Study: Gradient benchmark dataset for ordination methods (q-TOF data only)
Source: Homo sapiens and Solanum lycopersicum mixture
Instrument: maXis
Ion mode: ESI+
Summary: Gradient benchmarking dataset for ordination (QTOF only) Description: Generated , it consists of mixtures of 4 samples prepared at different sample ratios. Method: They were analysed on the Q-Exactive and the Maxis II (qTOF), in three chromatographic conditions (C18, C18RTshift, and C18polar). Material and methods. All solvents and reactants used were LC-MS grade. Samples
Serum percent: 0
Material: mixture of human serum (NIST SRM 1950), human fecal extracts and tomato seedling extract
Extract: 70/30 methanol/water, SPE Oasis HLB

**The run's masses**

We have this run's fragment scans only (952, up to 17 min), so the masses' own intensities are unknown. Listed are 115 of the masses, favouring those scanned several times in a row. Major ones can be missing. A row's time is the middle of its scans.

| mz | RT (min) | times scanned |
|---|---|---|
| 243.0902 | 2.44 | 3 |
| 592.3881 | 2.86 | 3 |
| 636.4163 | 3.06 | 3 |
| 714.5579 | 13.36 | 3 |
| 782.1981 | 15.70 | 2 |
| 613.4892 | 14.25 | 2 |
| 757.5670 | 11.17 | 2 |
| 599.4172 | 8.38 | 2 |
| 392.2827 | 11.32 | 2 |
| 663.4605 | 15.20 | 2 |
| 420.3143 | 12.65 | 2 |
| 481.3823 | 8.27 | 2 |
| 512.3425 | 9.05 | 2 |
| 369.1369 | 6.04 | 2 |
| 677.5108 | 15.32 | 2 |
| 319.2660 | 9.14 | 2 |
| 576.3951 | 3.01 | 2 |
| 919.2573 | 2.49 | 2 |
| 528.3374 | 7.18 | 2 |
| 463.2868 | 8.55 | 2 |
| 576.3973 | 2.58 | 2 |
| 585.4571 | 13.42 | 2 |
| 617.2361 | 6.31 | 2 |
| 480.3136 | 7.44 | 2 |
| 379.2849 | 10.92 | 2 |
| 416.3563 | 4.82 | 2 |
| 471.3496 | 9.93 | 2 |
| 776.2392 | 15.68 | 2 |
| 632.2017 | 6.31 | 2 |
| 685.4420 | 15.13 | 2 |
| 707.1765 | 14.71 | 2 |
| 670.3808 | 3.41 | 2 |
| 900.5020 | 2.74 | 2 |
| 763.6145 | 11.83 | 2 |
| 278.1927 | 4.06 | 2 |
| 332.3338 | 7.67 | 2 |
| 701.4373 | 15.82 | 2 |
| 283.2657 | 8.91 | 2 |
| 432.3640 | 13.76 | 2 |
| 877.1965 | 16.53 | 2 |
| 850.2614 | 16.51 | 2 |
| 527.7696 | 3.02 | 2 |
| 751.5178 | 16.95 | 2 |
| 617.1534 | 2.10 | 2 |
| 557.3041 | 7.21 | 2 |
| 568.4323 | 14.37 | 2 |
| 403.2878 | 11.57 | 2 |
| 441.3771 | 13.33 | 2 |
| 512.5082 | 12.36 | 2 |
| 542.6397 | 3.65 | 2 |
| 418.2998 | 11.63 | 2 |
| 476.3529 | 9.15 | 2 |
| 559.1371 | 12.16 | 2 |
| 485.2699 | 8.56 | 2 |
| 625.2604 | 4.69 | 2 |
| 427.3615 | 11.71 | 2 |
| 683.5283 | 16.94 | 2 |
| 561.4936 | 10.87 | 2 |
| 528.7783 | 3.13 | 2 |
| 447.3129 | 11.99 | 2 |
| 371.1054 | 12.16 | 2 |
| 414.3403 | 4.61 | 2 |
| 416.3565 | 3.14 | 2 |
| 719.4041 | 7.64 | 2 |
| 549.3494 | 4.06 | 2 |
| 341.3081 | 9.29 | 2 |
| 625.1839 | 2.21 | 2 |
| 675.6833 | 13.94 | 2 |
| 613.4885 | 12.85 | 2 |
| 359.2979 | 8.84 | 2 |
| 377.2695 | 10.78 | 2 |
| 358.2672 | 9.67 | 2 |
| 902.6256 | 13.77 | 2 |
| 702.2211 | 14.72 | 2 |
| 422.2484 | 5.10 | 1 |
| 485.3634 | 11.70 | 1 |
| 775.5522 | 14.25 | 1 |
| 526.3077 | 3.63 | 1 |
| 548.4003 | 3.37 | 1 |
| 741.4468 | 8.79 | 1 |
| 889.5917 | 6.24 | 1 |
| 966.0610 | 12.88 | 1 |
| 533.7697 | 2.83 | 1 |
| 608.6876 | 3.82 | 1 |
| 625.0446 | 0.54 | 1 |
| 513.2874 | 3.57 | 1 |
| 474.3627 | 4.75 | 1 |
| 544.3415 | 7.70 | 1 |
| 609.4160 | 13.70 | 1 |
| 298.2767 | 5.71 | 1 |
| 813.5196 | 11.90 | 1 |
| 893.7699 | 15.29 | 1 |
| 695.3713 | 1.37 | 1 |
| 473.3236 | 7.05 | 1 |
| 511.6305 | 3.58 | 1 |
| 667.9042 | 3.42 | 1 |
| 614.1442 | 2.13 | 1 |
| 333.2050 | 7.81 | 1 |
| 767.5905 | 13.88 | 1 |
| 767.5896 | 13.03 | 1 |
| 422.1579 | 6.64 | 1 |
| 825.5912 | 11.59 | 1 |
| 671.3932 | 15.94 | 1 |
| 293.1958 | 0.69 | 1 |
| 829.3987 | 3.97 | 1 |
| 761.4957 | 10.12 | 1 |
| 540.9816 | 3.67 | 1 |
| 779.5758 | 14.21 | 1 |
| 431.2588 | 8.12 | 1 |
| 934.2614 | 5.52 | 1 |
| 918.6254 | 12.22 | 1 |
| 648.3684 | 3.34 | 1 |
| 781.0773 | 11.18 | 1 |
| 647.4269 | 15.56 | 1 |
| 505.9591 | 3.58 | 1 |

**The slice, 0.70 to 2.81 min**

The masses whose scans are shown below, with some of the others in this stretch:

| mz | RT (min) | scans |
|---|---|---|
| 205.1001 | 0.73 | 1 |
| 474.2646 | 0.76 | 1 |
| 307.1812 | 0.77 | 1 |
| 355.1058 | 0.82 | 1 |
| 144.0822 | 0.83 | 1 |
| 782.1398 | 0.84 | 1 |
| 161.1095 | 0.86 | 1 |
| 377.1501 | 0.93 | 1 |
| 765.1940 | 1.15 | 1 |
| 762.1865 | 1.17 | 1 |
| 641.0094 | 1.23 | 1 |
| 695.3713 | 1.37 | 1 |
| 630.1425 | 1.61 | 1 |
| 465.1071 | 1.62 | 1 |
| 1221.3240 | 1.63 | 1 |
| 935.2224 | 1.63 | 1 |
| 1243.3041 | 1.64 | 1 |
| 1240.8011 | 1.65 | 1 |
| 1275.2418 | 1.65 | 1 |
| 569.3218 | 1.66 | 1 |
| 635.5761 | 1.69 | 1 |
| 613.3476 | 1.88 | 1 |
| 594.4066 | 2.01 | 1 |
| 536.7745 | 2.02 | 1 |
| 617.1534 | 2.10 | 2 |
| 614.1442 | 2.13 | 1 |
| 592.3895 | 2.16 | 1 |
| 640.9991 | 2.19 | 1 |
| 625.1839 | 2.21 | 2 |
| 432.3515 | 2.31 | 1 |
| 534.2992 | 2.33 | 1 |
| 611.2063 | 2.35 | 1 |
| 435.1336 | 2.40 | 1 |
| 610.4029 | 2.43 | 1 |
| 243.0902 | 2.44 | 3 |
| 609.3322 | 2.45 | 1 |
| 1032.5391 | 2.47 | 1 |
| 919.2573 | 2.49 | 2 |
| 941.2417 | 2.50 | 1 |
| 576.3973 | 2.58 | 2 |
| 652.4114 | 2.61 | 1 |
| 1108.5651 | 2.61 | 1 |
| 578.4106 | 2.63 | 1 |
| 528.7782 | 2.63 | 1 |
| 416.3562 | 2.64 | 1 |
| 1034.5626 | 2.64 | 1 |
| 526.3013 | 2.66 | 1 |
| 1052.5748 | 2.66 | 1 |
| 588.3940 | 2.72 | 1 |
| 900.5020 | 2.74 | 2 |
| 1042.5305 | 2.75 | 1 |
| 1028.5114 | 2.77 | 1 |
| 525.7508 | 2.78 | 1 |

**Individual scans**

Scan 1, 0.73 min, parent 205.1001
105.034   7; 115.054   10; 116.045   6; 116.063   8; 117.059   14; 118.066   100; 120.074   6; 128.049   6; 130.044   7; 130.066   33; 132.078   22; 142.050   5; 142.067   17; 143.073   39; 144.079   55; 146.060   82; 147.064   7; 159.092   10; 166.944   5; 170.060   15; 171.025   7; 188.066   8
Precursor loses H2O + NH3 to 170.060, C2H5NO2 to 130.066. Small ions: 115.054 C9H7+.

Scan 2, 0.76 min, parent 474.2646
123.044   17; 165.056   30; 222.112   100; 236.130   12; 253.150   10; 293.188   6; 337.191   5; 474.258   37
Likely Di-dihydrocaffeoyl spermidine, O=C(CCc1ccc(O)c(O)c1)NCCCCNCCCNC(=O)CCc1ccc(O)c(O)c1 (C25H35N3O6, [M+H]+). Confidence 0.81. Likely class: Phenols.
Peaks: 123.044 = C7H7O2+ from *Cc1ccc(O)c(O)c1 | 222.112 = C12H16NO3+ from *CCCNC(=O)CCc1ccc(O)c(O)c1 | 337.191 = C21H25N2O2+ (loss of C4H11NO4) | 474.258 = precursor
Possible structures for C25H35N3O6 [M+H]+ (probability): 81% Di-dihydrocaffeoyl spermidine, O=C(CCc1ccc(O)c(O)c1)NCCCCNCCCNC(=O)CCc1ccc(O)c(O)c1 | 6% NCCCCN(CCCNC(=O)CCc1ccc(O)c(O)c1)C(=O)CCc1ccc(O)c(O)c1 | 3% NCCCNCCCCN(C(=O)CCc1ccc(O)c(O)c1)C(=O)CCc1ccc(O)c(O)c1 | 3% NCCCN(CCCCNC(=O)CCc1ccc(O)c(O)c1)C(=O)CCc1ccc(O)c(O)c1 | 7% something else

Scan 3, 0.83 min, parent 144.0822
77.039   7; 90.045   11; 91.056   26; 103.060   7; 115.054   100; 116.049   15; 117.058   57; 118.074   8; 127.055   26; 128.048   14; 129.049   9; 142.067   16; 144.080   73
Composition C10H10N+; not identified further. A better scan would help confirm this. Confidence 0.98.
Peaks: 77.039 = C6H5+ (loss of C4H5N) | 115.054 = C9H7+ (loss of CH3N) | 116.049 = C8H6N+ (loss of C2H4) | 117.058 = C8H7N+• | 144.080 = precursor

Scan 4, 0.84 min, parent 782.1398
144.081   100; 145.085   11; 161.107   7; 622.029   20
Small ions: 161.107 C10H13N2+, 144.081 C10H10N+.

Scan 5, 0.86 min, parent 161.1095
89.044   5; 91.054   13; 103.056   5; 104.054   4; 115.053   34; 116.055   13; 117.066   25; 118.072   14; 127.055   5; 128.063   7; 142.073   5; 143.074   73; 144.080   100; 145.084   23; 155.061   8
Likely Tryptamine, NCCc1c[nH]c2ccccc12 (C10H12N2, [M+H]+). Confidence 0.83. Likely class: Indoles and derivatives.
Peaks: 91.054 = C7H7+ (loss of C3H6N2) | 115.053 = C9H7+ (loss of CH6N2) | 143.074 = C10H9N+• | 144.080 = C10H10N+ (loss of NH3)
Possible structures for C10H12N2 [M+H]+ (probability): 83% Tryptamine, NCCc1c[nH]c2ccccc12 | 17% something else

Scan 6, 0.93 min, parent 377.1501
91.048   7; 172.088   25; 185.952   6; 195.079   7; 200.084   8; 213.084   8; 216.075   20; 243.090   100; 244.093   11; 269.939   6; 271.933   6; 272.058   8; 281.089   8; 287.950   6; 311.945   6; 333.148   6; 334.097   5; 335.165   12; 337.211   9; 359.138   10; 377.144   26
Composition C17H21N4O6+; not identified further. A better scan would help confirm this.

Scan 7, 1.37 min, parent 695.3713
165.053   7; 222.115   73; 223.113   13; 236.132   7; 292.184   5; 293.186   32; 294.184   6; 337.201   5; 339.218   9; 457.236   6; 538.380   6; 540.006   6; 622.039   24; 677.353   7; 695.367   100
Likely formula C37H50N4O9 ([M+H]+, ion C37H51N4O9+). Confidence 0.92. Likely class: Phenols. A better scan would help confirm this.
Peaks: 222.115 = C15H14N2+• | 293.186 = C16H25N2O3+ | 339.218 = C20H27N4O+ | 677.353 = C37H49N4O8+ (loss of H2O) | 695.367 = precursor
Possible structures for C37H50N4O9 [M+H]+ (probability): 17% NCCCN(CCCCN(CCCNC(=O)CCc1ccc(O)c(O)c1)C(=O)CCc1ccc(O)c(O)c1)C(=O)CCc1ccc(O)c(O)c1 | 17% O=C(CCc1ccc(O)c(O)c1)NCCCNCCCCN(CCCNC(=O)CCc1ccc(O)c(O)c1)C(=O)CCc1ccc(O)c(O)c1 (in silico) | 66% something else

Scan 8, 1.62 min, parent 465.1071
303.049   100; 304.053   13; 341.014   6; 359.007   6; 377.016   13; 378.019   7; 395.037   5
Composition C21H21O12+; not identified further. Confidence 0.97. Likely class: Flavonoids.
Peaks: 303.049 = C15H11O7+ (loss of C6H10O5) | 341.014 = C13H9O11+ (loss of C8H12O)

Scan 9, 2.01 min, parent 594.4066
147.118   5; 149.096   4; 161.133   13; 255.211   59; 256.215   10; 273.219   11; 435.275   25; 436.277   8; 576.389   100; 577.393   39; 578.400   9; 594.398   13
Likely formula C33H55NO8 ([M+H]+, ion C33H56NO8+). Confidence 0.93. Likely class: Steroids and steroid derivatives.
Peaks: 147.118 = C11H15+ | 149.096 = C10H13O+ | 161.133 = C12H17+ | 255.211 = C19H27+ | 435.275 = C25H39O6+ (loss of C8H17NO2) | 576.389 = C33H54NO7+ (loss of H2O) | 594.398 = precursor
Possible structures for C33H55NO8 [M+H]+ (probability): 18% CC1CNC2(OC3CC4C5CCC6CC(OC7OC(CO)C(O)C(O)C7O)CCC6(C)C5CCC4(C)C3C2C)C(O)C1 (in silico) | 82% something else

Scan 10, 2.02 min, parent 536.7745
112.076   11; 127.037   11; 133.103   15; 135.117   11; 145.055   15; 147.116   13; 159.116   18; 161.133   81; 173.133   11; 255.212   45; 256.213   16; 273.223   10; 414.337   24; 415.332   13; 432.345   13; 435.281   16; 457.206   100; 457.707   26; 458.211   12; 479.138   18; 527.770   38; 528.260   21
Small ions: 173.133 C13H17+, 135.117 C10H15+, 112.076 C6H10NO+.

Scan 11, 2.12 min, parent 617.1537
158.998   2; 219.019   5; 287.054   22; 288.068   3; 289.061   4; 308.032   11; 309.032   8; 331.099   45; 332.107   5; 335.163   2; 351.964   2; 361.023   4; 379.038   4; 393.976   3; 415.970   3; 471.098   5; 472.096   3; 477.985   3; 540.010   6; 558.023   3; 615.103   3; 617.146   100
kaempferol-3-O-rutinoside, CC1OC(OCC2OC(Oc3c(-c4ccc(O)cc4)oc4cc(O)cc(O)c4c3=O)C(O)C(O)C2O)C(O)C(O)C1O or a close isomer (C27H30O15, [M+Na]+). Confidence 0.96. Likely class: Flavonoids.
Peaks: 331.099 = C12H20NaO9+ | 335.163 = C20H24NaO3+ | 617.146 = precursor
Possible structures for C27H30O15 [M+Na]+ (probability): 43% kaempferol-3-O-rutinoside, CC1OC(OCC2OC(Oc3c(-c4ccc(O)cc4)oc4cc(O)cc(O)c4c3=O)C(O)C(O)C2O)C(O)C(O)C1O | 4% Kaempferol-7-O-neohesperidoside, CC1OC(OC2C(Oc3c(-c4ccc(O)cc4)oc4cc(O)cc(O)c4c3=O)OC(CO)C(O)C2O)C(O)C(O)C1O | 4% CC1OC(OCC2OC(Oc3c(-c4ccc(O)c(O)c4)oc4cccc(O)c4c3=O)C(O)C(O)C2O)C(O)C(O)C1O | 49% something else

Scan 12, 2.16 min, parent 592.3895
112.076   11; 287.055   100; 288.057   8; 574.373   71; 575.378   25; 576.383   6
Likely formula C33H53NO8 ([M+H]+, ion C33H54NO8+). Confidence 0.70. Likely class: Steroids and steroid derivatives.
Peaks: 112.076 = C6H10NO+ | 287.055 = C15H11O6+ | 574.373 = C33H52NO7+ (loss of H2O)
Possible structures for C33H53NO8 [M+H]+ (probability): 11% Edpetiline, CC1CCC2N(C1)CC1C3CC4C(CC(=O)C5CC(OC6OC(CO)C(O)C(O)C6O)CCC54C)C3CCC1C2(C)O | 10% CC1CNC2C(C)C3C(CC4C5CC=C6CC(OC7OC(CO)C(O)C(O)C7O)CCC6(C)C5CCC43C)OC2(O)C1 (in silico) | 79% something else

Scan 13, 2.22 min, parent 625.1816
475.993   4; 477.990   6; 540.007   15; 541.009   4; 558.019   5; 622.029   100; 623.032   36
Composition C28H33O16+; not identified further. Some main peaks are unassigned, so the spectrum may be mixed.

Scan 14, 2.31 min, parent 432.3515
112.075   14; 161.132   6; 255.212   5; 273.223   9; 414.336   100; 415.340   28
[M+H]+ of C27H45NO3; a weak lead is CC1CNC2C(C)C3C(CC4C5CCC6CC(O)CCC6(C)C5CCC43C)OC2(O)C1 or something close to it. Confidence 0.51. Likely class: Steroids and steroid derivatives.
Peaks: 112.075 = C6H10NO+ | 161.132 = C12H17+ | 255.212 = C19H27+ (loss of C8H19NO3) | 414.336 = C27H44NO2+ (loss of H2O)
Possible structures for C27H45NO3 [M+H]+ (probability): 19% CC1CNC2C(C)C3C(CC4C5CCC6CC(O)CCC6(C)C5CCC43C)OC2(O)C1 | 6% CC1CNC2(CC1O)OC1CC3C4CCC5CC(O)CCC5(C)C4CCC3(C)C1C2C | 3% Peimine, CC1CCC2N(C1)CC1C3CC4C(CC(O)C5CC(O)CCC54C)C3CCC1C2(C)O | 72% something else

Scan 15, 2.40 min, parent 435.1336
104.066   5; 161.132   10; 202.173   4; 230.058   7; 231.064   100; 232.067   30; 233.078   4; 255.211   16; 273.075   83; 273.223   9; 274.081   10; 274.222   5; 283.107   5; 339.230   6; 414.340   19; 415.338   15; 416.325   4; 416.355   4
Ion formula probably C25H20N2NaO4+. Another ion of the same compound would help confirm this. Confidence 0.64.
Peaks: 230.058 = C14H9NNaO+ | 231.064 = C11H12NaO4+ | 273.075 = C16H12NNaO2+• | 283.107 = C16H15N2O3+ (loss of C9H5NaO)

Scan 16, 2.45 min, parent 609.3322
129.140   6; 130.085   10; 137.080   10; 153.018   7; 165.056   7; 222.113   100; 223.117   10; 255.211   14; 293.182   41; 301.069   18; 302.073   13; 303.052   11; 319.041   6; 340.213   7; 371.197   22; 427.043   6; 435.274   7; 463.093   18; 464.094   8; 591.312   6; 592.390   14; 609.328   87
Likely formula C33H44N4O7 ([M+H]+, ion C33H45N4O7+). A better scan would help confirm this. Confidence 0.72.
Peaks: 129.140 = C7H17N2+ | 137.080 = C5H13O4+ | 153.018 = C7H5O4+ | 222.113 = C12H16NO3+ | 255.211 = C19H27+ | 293.182 = C11H25N4O5+ | 301.069 = C14H11N3O5+• | 371.197 = C21H27N2O4+ | 435.274 = C25H39O6+ (loss of C8H6N4O) | 609.328 = precursor

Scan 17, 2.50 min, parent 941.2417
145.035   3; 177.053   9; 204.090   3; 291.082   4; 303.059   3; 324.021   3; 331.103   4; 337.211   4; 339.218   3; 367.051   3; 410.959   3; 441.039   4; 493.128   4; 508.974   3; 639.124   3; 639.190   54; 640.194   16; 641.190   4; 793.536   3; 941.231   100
Likely formula C42H46O23 ([M+Na]+, ion C42H46NaO23+). Confidence 0.88.
Peaks: 177.053 = C8H10NaO3+ | 331.103 = C14H19O9+ | 339.218 = C19H31O5+ | 493.128 = C30H21O7+ | 639.190 = C27H36NaO16+ | 941.231 = precursor
Possible structures for C42H46O23 [M+Na]+ (probability): 7% COc1cc(C=CC(=O)OCC2(O)COC(OC3C(Oc4c(-c5ccc(O)c(O)c5)oc5cc(O)cc(O)c5c4=O)OC(COC4OC(C)C(O)C(O)C4O)C(O)C3O)C2O)ccc1O | 3% CC1OC(OCC2OC(Oc3c(-c4ccc(O)c(O)c4)oc4cc(O)cc(O)c4c3=O)C(OC3OC(COC(=O)C=Cc4ccc(O)cc4)C(O)C(O)C3O)C(O)C2O)C(O)C(O)C1O | 90% something else

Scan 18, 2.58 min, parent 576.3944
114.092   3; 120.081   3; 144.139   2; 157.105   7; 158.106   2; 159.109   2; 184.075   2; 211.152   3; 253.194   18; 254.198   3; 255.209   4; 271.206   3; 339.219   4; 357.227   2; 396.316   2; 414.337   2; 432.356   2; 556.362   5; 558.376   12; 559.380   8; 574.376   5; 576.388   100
Likely formula C33H53NO7 ([M+H]+, ion C33H54NO7+).

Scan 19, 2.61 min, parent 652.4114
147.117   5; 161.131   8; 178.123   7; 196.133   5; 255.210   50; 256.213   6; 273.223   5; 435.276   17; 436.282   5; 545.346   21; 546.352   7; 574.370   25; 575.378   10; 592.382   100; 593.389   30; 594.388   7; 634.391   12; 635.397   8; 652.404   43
Ion formula probably C35H58NO10+.

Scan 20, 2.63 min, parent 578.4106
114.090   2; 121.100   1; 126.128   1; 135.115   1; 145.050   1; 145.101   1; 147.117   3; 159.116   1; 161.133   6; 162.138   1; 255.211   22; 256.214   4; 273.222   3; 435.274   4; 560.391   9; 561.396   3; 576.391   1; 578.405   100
Composition C33H56NO7+; not identified further. Confidence 1.00. Likely class: Steroids and steroid derivatives.
Peaks: 126.128 = C8H16N+ | 145.050 = C6H9O4+ | 145.101 = C11H13+ | 147.117 = C11H15+ | 161.133 = C12H17+ | 255.211 = C19H27+ | 273.222 = C19H29O+ | 435.274 = C25H39O6+ (loss of C8H17NO) | 578.405 = precursor

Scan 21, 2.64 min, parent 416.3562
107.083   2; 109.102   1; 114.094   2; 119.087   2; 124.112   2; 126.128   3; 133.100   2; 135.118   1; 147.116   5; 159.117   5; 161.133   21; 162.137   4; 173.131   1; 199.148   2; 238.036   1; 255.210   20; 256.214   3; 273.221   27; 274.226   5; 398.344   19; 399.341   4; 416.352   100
Composition C27H46NO2+; not identified further. Confidence 1.00. Likely class: Steroids and steroid derivatives.
Peaks: 109.102 = C8H13+ | 124.112 = C8H14N+ | 126.128 = C8H16N+ | 133.100 = C10H13+ | 135.118 = C10H15+ | 159.117 = C12H15+ | 161.133 = C12H17+ | 199.148 = C15H19+ | 255.210 = C19H27+ (loss of C8H19NO2) | 273.221 = C19H29O+ (loss of C8H17NO) | 416.352 = precursor

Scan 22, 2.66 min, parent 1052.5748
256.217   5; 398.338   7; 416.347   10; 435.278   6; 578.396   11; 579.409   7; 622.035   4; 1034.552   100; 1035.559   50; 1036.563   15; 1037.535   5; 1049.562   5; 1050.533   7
[M+H]+ of C50H85NO22; probably CC1CCC2(NC1)OC1CC3C4CCC5CC(OC6OC(CO)C(OC7OC(CO)C(O)C(OC8OC(O)C(O)C(O)C8O)C7OCC(O)C(O)C(O)C(O)CO)C(O)C6O)CCC5(C)C4CCC3(C)C1C2C or a near isomer. Confidence 0.83. Likely class: Steroids and steroid derivatives.
Peaks: 579.409 = C30H59O10+ | 1034.552 = C50H84NO21+ (loss of H2O) | 1035.559 = C50H85NO21+•
Possible structures for C50H85NO22 [M+H]+ (probability): 41% CC1CCC2(NC1)OC1CC3C4CCC5CC(OC6OC(CO)C(OC7OC(CO)C(O)C(OC8OC(O)C(O)C(O)C8O)C7OCC(O)C(O)C(O)C(O)CO)C(O)C6O)CCC5(C)C4CCC3(C)C1C2C | 4% CC(CN)CCC1(O)OC2CC3C4CCC5CC(OC6OC(CO)C(OC7OC(CO)C(O)C(OC8OCC(O)C(O)C8O)C7OC7OC(CO)C(O)C(O)C7O)C(O)C6O)CCC5(C)C4CCC3(C)C2C1C | 55% something else

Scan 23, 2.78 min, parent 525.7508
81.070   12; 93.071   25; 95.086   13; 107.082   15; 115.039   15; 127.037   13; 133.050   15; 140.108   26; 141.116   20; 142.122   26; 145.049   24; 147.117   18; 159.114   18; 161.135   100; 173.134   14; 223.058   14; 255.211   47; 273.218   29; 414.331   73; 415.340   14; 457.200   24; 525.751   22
Small ions: 147.117 C11H15+, 115.039 C5H7O3+, 81.070 C6H9+.

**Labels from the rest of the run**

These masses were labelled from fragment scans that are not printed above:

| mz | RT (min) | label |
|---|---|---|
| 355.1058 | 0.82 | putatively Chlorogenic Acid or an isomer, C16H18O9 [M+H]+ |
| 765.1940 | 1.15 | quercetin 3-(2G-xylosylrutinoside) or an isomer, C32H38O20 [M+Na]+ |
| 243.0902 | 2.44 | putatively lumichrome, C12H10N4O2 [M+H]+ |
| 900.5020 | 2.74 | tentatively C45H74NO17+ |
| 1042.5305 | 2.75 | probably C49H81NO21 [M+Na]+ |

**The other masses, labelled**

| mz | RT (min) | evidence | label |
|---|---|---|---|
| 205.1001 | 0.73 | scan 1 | unknown |
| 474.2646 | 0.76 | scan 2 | likely Di-dihydrocaffeoyl spermidine, C25H35N3O6 [M+H]+ |
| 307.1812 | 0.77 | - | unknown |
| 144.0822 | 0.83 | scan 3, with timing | probably [M+H-NH3]+ of the molecule that gives 161.1095 (likely Tryptamine) |
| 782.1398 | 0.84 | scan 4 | unknown |
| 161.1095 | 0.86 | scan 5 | likely Tryptamine, C10H12N2 [M+H]+ |
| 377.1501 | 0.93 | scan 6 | probably C17H21N4O6+ |
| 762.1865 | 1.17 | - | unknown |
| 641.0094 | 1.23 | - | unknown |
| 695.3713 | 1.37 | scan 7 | probably C37H50N4O9 [M+H]+ |
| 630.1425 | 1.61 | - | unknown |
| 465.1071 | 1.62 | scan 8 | C21H21O12+ |
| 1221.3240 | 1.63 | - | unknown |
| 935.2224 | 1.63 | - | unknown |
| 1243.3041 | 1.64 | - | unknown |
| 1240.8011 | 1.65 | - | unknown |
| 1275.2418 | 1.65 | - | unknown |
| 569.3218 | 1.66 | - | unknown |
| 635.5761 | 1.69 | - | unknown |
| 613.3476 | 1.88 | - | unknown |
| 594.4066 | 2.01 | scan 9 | probably C33H55NO8 [M+H]+ |
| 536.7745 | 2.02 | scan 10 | unknown |
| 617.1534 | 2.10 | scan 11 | kaempferol-3-O-rutinoside or an isomer, C27H30O15 [M+Na]+ |
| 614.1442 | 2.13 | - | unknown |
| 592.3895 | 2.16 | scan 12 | probably C33H53NO8 [M+H]+ |
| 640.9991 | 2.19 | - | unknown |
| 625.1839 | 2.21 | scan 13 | probably C28H33O16+ (the spectrum may be mixed) |
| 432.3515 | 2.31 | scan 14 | tentatively CC1CNC2C(C)C3C(CC4C5CCC6CC(O)CCC6(C)C5CCC43C)OC2(O)C1 or an isomer, C27H45NO3 [M+H]+ |
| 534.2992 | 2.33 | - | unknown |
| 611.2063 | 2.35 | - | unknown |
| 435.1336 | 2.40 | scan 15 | tentatively C25H20N2NaO4+ |
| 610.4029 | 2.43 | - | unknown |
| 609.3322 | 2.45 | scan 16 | probably C33H44N4O7 [M+H]+ |
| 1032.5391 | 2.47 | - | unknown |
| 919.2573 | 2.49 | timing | probably [M+H]+ of the molecule that gives 941.2417 (C42H46O23) |
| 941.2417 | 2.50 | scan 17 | probably C42H46O23 [M+Na]+ |
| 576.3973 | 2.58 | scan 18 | probably C33H53NO7 [M+H]+ |
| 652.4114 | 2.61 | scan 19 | tentatively C35H58NO10+ |
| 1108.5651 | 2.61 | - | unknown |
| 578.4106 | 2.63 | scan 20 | C33H56NO7+ |
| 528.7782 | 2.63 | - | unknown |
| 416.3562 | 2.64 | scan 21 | C27H46NO2+ |
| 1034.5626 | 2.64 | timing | probably [M+H-H2O]+ of the molecule that gives 1052.5748 (C50H85NO22) |
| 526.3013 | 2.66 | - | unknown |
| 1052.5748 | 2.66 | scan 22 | likely CC1CCC2(NC1)OC1CC3C4CCC5CC(OC6OC(CO)C(OC7OC(CO)C(O)C(OC8OC(O)C(O)C(O)C8O)C7OCC(O)C(O)C(O)C(O)CO)C(O)C6O)CCC5(C)C4CCC3(C)C1C2C or an isomer, C50H85NO22 [M+H]+ |
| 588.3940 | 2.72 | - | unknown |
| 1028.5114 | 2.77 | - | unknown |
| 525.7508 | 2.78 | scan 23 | unknown |

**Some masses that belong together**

- At 0.86 min, 2 masses probably come from one molecule, likely Tryptamine (C10H12N2): 161.1095 [M+H]+ and 144.0822 [M+H-NH3]+.
- At 2.50 min, 2 masses probably come from one molecule, C42H46O23: 941.2417 [M+Na]+ and 919.2573 [M+H]+.
- At 2.66 min, 2 masses probably come from one molecule, likely CC1CCC2(NC1)OC1CC3C4CCC5CC(OC6OC(CO)C(OC7OC(CO)C(O)C(OC8OC(O)C(O)C(O)C8O)C7OCC(O)C(O)C(O)C(O)CO)C(O)C6O)CCC5(C)C4CCC3(C)C1C2C or an isomer (C50H85NO22): 1052.5748 [M+H]+ and 1034.5626 [M+H-H2O]+.